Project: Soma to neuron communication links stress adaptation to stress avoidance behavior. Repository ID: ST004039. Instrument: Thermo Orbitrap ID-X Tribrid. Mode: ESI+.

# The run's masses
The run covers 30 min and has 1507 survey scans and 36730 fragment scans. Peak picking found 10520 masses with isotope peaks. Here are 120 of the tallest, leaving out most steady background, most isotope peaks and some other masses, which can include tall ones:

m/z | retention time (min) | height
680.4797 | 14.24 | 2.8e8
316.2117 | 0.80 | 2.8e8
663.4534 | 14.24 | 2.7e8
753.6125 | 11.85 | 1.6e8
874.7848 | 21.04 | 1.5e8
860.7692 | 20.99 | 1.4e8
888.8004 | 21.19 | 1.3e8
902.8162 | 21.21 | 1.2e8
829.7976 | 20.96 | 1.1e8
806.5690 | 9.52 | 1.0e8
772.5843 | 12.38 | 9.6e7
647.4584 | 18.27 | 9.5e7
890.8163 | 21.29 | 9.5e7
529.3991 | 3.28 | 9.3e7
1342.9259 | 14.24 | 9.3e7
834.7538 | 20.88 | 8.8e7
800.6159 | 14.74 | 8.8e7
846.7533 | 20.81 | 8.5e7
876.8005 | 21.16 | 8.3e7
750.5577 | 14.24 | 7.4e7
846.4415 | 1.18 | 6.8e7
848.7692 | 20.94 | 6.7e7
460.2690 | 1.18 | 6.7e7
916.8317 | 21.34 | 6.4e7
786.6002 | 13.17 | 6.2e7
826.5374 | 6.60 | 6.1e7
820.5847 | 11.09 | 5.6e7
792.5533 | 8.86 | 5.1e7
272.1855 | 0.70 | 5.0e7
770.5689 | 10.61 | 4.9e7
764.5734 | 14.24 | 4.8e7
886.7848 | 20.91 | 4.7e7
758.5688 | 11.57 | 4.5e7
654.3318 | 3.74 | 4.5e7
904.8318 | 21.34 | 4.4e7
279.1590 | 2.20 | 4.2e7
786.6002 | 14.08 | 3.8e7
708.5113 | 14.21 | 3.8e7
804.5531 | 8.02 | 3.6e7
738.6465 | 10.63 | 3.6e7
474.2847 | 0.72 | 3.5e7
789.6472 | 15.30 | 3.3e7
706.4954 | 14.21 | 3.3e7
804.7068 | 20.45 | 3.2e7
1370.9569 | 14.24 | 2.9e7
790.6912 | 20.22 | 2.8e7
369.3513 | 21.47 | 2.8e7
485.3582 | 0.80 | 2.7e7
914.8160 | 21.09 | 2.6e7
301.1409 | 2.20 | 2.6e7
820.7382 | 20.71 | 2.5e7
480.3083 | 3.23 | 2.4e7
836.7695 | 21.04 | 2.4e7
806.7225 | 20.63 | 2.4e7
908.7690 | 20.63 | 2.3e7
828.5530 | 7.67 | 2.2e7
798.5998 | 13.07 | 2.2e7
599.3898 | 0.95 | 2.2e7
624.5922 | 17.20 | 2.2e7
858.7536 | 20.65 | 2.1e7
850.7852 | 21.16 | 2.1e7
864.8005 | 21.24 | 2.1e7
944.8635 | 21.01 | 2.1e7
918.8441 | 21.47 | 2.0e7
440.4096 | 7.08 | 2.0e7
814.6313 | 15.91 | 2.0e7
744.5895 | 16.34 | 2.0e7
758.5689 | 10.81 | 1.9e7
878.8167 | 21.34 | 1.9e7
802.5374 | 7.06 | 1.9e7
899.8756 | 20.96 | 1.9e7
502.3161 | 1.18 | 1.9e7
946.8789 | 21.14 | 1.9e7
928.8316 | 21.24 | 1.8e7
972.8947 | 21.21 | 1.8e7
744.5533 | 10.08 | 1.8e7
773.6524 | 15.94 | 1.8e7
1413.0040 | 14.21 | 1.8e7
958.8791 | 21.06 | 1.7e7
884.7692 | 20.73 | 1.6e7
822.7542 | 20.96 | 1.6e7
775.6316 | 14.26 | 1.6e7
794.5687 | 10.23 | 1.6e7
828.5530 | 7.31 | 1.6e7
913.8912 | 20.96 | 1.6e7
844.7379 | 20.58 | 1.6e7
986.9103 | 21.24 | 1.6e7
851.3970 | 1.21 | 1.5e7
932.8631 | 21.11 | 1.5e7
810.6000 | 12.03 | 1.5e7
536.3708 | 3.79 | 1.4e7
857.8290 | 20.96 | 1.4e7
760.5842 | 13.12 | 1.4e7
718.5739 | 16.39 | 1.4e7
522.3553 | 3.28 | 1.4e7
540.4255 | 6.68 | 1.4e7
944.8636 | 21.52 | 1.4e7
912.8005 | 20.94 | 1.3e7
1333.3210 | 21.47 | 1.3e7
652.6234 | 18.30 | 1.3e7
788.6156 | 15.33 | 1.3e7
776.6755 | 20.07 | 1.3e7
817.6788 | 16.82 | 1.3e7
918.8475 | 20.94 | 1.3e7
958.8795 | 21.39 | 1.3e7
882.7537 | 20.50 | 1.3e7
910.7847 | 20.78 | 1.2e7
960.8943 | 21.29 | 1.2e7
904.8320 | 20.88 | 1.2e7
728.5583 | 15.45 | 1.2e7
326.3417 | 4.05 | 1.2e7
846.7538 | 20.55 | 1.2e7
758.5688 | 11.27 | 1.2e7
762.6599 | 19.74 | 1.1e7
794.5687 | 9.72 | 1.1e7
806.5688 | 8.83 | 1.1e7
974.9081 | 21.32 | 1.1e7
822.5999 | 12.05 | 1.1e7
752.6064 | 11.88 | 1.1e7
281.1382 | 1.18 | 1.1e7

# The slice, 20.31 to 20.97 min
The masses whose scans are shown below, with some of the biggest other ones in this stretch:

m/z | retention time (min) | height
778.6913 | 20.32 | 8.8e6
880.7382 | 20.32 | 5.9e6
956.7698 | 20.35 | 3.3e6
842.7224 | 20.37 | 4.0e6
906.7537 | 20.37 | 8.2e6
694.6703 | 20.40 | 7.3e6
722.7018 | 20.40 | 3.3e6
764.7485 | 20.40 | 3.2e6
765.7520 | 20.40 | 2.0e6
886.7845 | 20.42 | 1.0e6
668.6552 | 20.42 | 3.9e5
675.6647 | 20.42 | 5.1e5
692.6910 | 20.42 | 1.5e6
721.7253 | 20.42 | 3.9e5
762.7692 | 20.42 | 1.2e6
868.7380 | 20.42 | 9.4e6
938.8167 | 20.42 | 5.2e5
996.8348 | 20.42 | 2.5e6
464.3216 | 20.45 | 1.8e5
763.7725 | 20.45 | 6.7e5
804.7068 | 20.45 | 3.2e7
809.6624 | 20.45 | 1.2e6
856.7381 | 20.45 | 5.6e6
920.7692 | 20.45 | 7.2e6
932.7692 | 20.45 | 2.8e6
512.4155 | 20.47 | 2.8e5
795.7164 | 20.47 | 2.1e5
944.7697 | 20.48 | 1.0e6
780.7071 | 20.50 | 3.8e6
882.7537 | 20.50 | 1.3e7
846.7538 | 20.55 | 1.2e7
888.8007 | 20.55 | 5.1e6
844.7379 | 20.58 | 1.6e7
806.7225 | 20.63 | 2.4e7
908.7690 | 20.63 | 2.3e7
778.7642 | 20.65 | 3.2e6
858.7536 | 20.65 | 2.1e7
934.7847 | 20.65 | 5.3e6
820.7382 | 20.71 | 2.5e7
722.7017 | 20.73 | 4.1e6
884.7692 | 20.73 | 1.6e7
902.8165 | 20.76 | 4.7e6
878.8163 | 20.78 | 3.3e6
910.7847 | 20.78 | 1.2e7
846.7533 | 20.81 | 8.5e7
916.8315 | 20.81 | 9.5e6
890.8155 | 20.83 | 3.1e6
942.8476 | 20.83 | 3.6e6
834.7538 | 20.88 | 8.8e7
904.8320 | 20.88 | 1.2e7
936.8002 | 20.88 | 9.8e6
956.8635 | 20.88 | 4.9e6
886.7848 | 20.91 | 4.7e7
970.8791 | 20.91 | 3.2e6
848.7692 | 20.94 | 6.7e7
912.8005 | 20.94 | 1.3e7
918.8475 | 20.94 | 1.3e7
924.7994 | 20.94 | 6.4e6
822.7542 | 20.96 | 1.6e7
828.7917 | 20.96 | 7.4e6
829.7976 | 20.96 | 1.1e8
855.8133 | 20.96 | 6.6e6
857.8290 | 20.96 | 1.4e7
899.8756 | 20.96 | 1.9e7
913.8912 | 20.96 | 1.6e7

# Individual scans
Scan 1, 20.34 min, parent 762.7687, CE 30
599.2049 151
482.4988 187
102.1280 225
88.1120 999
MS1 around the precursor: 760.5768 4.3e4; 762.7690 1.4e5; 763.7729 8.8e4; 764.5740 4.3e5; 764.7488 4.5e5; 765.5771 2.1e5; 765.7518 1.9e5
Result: Tentative composition C50H100NO3+. This scan alone may not settle the call. Estimated probability 0.83.
Assigned peaks:
  m/z 88.1120 C5H14N+
  m/z 102.1280 C6H16N+

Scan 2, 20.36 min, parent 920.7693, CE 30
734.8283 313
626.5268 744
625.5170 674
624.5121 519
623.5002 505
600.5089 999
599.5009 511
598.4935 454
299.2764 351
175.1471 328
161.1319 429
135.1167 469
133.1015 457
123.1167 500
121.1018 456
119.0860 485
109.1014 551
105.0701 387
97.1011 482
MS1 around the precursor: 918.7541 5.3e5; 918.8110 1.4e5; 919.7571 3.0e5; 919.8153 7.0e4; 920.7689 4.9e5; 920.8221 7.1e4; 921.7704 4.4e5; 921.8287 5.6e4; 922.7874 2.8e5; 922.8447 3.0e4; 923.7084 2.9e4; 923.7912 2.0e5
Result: [M+NH4]+ of TG 56:8, C59H98O6 (rule-based lipid annotation). Only the total of carbons and double bonds is known.
Assigned peaks:
  m/z 97.1011 C7H13+
  m/z 105.0701 C8H9+
  m/z 109.1014 C8H13+
  m/z 119.0860 C9H11+
  m/z 121.1018 C9H13+
  m/z 123.1167 C9H15+
  m/z 133.1015 C10H13+
  m/z 135.1167 C10H15+
  m/z 161.1319 C12H17+
  m/z 175.1471 C13H19+
  m/z 598.4935 C39H66O4+•
  m/z 599.5009 C39H67O4+
  m/z 600.5089 C39H68O4+•
  m/z 625.5170 C41H69O4+
  m/z 626.5268 C41H70O4+•

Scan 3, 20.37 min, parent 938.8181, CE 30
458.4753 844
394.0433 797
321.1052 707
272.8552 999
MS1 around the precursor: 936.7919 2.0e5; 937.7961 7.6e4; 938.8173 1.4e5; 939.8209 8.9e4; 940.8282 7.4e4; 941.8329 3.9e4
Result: Tentative composition C60H108NO6+. This scan alone may not settle the call.

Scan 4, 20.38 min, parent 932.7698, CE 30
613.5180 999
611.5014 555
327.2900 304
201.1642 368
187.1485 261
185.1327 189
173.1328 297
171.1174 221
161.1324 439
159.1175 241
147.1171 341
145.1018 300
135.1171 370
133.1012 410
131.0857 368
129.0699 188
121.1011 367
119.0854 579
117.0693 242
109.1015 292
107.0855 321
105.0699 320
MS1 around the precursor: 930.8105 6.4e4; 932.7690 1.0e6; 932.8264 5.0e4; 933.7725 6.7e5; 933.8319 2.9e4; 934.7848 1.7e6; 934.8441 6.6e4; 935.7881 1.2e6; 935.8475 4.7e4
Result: Tentative composition C60H102NO6+.
Assigned peaks:
  m/z 105.0699 C8H9+
  m/z 107.0855 C8H11+
  m/z 109.1015 C8H13+
  m/z 117.0693 C9H9+
  m/z 119.0854 C9H11+
  m/z 121.1011 C9H13+
  m/z 129.0699 C10H9+
  m/z 131.0857 C10H11+
  m/z 133.1012 C10H13+
  m/z 135.1171 C10H15+
  m/z 145.1018 C11H13+
  m/z 147.1171 C11H15+
  m/z 161.1324 C12H17+
  m/z 171.1174 C13H15+
  m/z 173.1328 C13H17+
  m/z 185.1327 C14H17+
  m/z 187.1485 C14H19+
  m/z 201.1642 C15H21+
  m/z 611.5014 C40H67O4+
  m/z 613.5180 C40H69O4+

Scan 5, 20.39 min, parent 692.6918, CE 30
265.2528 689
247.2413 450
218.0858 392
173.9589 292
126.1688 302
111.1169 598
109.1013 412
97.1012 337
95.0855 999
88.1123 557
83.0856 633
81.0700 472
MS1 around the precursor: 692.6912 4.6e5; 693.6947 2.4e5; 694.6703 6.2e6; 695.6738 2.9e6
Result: Tentative composition C45H90NO3+. Estimated probability 0.71.
Assigned peaks:
  m/z 81.0700 C6H9+
  m/z 83.0856 C6H11+
  m/z 95.0855 C7H11+
  m/z 97.1012 C7H13+
  m/z 109.1013 C8H13+
  m/z 111.1169 C8H15+
  m/z 247.2413 C18H31+
  m/z 265.2528 C18H33O+

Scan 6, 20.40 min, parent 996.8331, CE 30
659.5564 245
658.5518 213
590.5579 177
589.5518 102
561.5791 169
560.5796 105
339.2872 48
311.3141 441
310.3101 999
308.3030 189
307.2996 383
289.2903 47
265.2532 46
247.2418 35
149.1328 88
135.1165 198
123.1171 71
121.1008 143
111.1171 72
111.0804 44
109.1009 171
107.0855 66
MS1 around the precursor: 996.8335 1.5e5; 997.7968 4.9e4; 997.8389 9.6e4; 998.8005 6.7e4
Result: Tentatively CCCCCCC=CCCCCCCCC(=O)OC(COCCCCCCCCCCC=CCCCCCCCC)COP(=O)(O)OCCNC(=O)CCCCCCCCCCCCCCCCC or a related isomer (C59H114NO8P, [M+H]+). Estimated probability 0.51.
Assigned peaks:
  m/z 107.0855 C8H11+
  m/z 109.1009 C8H13+
  m/z 111.0804 C7H11O+
  m/z 111.1171 C8H15+
  m/z 121.1008 C9H13+
  m/z 123.1171 C9H15+
  m/z 135.1165 C10H15+
  m/z 149.1328 C11H17+
  m/z 307.2996 C21H39O+
  m/z 310.3101 C20H40NO+
  m/z 658.5518 C38H77NO5P+

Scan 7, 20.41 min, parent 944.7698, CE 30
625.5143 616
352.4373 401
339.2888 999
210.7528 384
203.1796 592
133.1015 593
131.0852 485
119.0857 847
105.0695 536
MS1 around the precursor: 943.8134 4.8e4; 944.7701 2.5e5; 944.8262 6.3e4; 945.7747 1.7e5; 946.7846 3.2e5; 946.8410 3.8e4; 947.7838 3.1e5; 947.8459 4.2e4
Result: Tentative composition C61H102NO6+.
Assigned peaks:
  m/z 105.0695 C8H9+
  m/z 119.0857 C9H11+
  m/z 131.0852 C10H11+
  m/z 133.1015 C10H13+
  m/z 203.1796 C15H23+
  m/z 339.2888 C21H39O3+

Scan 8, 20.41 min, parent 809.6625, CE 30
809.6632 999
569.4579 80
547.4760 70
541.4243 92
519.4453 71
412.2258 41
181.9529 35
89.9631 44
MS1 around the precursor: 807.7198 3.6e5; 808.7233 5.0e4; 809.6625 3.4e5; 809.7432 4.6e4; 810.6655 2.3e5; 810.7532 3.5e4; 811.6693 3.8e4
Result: The ion is C50H90NaO6+. This ion alone may not settle the call.

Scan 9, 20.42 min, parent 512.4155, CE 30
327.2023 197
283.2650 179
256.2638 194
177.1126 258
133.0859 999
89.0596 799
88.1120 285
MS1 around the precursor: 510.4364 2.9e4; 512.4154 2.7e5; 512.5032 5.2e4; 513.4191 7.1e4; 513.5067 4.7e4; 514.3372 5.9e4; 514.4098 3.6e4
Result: The ion is C26H58NO8+. Estimated probability 0.99. Likely class: Organooxygen compounds.
Assigned peaks:
  m/z 89.0596 C4H9O2+
  m/z 133.0859 C6H13O3+
  m/z 177.1126 C8H17O4+
  m/z 256.2638 C16H34NO+

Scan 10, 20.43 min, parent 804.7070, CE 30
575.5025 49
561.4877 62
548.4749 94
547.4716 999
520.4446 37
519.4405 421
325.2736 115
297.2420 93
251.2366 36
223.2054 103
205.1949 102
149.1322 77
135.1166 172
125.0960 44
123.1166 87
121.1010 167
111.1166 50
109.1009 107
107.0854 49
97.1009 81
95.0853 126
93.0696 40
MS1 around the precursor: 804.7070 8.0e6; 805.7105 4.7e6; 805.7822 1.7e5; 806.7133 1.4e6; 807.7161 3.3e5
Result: triacylglycerol; TG 47:3; C50H90O6; [M+NH4]+. Only the total of carbons and double bonds is known.
Assigned peaks:
  m/z 93.0696 C7H9+
  m/z 95.0853 C7H11+
  m/z 97.1009 C7H13+
  m/z 107.0854 C8H11+
  m/z 109.1009 C8H13+
  m/z 111.1166 C8H15+
  m/z 121.1010 C9H13+
  m/z 123.1166 C9H15+
  m/z 125.0960 C8H13O+
  m/z 135.1166 C10H15+
  m/z 149.1322 C11H17+
  m/z 205.1949 C15H25+
  m/z 223.2054 C15H27O+
  m/z 297.2420 C18H33O3+
  m/z 325.2736 C20H37O3+
  m/z 519.4405 C33H59O4+
  m/z 547.4716 C35H63O4+
  m/z 561.4877 C36H65O4+
  m/z 575.5025 C37H67O4+

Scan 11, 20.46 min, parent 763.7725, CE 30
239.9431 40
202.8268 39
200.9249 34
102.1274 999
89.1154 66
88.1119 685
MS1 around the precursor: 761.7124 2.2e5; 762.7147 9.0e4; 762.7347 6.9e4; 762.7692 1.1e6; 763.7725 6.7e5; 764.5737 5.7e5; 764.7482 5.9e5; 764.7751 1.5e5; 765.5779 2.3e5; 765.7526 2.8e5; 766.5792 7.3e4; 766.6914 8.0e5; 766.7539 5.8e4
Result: Tentative composition C50H100NO3+. What was isolated is the M+1 isotope of that ion. Estimated probability 0.83.

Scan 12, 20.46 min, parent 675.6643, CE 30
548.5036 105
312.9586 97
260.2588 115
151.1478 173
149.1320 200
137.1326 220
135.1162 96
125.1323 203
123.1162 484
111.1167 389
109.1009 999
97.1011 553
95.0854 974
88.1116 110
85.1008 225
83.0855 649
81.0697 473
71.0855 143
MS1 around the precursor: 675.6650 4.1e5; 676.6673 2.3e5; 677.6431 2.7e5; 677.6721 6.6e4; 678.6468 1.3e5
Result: Tentative composition C45H87O3+. This ion alone may not settle the call. Estimated probability 0.70.
Assigned peaks:
  m/z 71.0855 C5H11+
  m/z 81.0697 C6H9+
  m/z 83.0855 C6H11+
  m/z 85.1008 C6H13+
  m/z 95.0854 C7H11+
  m/z 97.1011 C7H13+
  m/z 109.1009 C8H13+
  m/z 111.1167 C8H15+
  m/z 123.1162 C9H15+
  m/z 125.1323 C9H17+
  m/z 135.1162 C10H15+
  m/z 137.1326 C10H17+
  m/z 149.1320 C11H17+
  m/z 151.1478 C11H19+

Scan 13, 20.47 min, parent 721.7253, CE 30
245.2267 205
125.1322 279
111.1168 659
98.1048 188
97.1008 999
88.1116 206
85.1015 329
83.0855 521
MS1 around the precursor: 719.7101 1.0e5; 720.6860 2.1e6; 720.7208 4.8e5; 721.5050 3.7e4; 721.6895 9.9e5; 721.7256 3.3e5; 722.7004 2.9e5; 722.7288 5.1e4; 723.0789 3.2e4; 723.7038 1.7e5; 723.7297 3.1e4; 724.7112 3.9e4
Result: Likely the lipid Cer 47:0;O3 (C47H95NO4, [M+H-H2O]+). What was isolated is the M+1 isotope of that ion. Estimated probability 0.70. The spectrum may be mixed.

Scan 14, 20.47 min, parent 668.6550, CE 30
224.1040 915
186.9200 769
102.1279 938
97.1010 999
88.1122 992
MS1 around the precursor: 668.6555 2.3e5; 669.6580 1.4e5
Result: Tentative composition C42H86NO4+. Estimated probability 0.72. Likely class: Glycerolipids.
Assigned peaks:
  m/z 97.1010 C7H13+

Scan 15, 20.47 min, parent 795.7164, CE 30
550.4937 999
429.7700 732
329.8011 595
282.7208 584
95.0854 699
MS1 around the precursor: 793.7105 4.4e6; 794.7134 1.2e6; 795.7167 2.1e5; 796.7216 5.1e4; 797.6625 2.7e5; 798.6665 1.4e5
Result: Tentative composition C48H95N2O6+. This ion alone may not settle the call. Some main peaks are unassigned, so the spectrum may be mixed.

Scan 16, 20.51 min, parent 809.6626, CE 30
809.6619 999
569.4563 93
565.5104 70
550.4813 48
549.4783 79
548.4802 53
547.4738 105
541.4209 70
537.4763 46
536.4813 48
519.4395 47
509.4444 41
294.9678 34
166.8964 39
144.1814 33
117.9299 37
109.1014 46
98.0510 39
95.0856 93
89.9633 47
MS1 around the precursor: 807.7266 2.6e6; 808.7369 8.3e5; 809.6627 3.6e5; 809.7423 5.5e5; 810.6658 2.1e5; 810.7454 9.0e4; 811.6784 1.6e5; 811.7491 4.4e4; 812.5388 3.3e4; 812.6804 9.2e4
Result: Elutes with scan 10, and the two masses fit one molecule, C50H90O6, as [M+NH4]+ there and [M+Na]+ here. So this ion is probably C50H90NaO6+.

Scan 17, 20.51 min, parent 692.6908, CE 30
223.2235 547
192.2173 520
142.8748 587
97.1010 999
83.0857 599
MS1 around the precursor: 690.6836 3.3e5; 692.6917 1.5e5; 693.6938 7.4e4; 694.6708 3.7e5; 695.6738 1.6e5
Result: Tentative composition C45H90NO3+. Some main peaks are unassigned, so the spectrum may be mixed.

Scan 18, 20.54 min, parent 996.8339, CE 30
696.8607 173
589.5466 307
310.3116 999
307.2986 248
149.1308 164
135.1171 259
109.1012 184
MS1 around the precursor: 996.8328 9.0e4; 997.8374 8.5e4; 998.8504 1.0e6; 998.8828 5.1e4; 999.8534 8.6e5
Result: Tentative composition C59H115NO8P+.

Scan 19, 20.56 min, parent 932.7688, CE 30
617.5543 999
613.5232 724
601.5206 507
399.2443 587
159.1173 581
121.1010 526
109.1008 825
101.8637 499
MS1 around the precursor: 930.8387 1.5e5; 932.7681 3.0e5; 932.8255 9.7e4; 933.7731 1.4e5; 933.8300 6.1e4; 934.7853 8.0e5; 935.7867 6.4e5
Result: The ion is C58H103NNaO6+. This ion alone may not settle the call.

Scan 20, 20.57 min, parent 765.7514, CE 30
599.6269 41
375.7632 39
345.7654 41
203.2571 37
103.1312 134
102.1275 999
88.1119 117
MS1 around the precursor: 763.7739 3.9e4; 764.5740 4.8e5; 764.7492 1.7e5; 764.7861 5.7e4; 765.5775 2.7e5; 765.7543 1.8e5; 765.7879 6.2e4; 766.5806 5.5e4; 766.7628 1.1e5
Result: Fragments with one fitting formula: 102.1275 C6H16N+, 88.1119 C5H14N+. The spectrum may be mixed.

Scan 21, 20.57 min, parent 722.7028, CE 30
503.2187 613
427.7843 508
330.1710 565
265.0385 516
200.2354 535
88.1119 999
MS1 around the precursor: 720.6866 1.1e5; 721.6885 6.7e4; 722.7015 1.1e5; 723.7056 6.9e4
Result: Tentative composition C46H92NO4+. This scan alone may not settle the call.

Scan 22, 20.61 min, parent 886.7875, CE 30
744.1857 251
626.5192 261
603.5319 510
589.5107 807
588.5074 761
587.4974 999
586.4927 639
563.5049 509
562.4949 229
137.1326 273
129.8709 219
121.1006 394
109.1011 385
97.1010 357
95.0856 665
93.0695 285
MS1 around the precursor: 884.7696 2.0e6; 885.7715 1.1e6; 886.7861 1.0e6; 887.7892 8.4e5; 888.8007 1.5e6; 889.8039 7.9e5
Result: Tentative composition C56H104NO6+. This scan alone may not settle the call.

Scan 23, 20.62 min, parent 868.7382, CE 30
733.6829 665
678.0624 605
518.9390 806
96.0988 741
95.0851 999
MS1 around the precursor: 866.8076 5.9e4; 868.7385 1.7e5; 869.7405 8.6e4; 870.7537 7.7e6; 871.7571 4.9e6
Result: Tentative composition C55H98NO6+.

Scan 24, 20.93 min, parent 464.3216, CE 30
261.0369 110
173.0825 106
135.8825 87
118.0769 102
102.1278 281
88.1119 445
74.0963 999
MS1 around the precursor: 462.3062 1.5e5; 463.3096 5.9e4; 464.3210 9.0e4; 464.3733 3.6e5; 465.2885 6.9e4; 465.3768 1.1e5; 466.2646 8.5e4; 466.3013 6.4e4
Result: Fragments with one fitting formula: 102.1278 C6H16N+, 88.1119 C5H14N+, 74.0963 C4H12N+. Candidate ion formulas, none certain: C23H46NO8+ 0.46. The spectrum may be mixed.

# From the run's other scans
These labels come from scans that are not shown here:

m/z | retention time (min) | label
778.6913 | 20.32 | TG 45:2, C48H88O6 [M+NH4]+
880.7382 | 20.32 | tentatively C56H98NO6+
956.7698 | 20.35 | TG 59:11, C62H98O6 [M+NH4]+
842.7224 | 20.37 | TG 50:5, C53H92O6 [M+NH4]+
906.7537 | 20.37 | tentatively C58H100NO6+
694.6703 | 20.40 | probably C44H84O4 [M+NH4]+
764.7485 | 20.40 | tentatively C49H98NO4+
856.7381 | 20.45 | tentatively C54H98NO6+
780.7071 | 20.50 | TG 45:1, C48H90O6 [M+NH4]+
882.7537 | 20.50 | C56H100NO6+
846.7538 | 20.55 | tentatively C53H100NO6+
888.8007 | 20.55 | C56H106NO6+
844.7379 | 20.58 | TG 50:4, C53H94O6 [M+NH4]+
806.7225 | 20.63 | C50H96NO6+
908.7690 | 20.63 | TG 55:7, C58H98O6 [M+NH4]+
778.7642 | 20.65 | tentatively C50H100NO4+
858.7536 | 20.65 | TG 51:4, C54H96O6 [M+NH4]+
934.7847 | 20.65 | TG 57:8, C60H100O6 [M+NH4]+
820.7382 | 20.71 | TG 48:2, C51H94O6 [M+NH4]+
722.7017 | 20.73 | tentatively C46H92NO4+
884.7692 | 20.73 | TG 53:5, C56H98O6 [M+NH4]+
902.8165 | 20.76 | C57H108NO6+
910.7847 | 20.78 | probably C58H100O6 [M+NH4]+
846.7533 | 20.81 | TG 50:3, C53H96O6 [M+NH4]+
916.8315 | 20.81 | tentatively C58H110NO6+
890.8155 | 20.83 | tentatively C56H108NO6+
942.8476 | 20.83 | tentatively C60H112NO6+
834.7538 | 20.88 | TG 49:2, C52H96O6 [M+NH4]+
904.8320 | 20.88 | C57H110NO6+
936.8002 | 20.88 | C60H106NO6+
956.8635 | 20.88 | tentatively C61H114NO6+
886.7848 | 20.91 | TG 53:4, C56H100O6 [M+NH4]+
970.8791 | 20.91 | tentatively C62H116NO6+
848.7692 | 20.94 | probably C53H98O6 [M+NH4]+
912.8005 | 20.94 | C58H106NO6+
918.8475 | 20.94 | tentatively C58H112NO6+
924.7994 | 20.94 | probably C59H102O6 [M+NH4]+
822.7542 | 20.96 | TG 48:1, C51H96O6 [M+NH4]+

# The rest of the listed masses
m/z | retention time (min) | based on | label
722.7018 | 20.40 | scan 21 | tentatively C46H92NO4+
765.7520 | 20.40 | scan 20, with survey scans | probably an isotope peak of 764.7485
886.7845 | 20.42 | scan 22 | tentatively C56H104NO6+
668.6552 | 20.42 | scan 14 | tentatively C42H86NO4+
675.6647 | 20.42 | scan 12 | tentatively C45H87O3+
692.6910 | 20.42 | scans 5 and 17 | tentatively C45H90NO3+
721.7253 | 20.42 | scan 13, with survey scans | probably an isotope peak of 720.7219
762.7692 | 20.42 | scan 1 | tentatively C50H100NO3+
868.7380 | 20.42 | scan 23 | tentatively C55H98NO6+
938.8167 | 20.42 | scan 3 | tentatively C60H108NO6+
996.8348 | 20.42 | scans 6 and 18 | tentatively CCCCCCC=CCCCCCCCC(=O)OC(COCCCCCCCCCCC=CCCCCCCCC)COP(=O)(O)OCCNC(=O)CCCCCCCCCCCCCCCCC or an isomer, C59H114NO8P [M+H]+
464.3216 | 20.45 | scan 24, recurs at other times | unknown (perhaps background, or a peak's tail)
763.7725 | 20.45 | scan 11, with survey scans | probably an isotope peak of 762.7692
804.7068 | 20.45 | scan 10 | TG 47:3, C50H90O6 [M+NH4]+
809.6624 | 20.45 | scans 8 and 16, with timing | probably [M+Na]+ of the molecule that gives 804.7068 (TG 47:3)
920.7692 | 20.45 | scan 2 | TG 56:8, C59H98O6 [M+NH4]+
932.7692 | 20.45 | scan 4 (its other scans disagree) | tentatively C60H102NO6+
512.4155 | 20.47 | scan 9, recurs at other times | C26H58NO8+ (perhaps background, or a peak's tail)
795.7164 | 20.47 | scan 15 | tentatively C48H95N2O6+ (the spectrum may be mixed)
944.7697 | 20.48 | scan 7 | tentatively C61H102NO6+
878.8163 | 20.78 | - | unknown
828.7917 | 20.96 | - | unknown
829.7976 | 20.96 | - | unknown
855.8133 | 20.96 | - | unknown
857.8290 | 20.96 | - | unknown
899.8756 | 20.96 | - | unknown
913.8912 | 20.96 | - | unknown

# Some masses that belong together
- At 20.45 min, 2 masses probably come from one molecule, TG 47:3 (C50H90O6): 804.7068 [M+NH4]+ and 809.6624 [M+Na]+.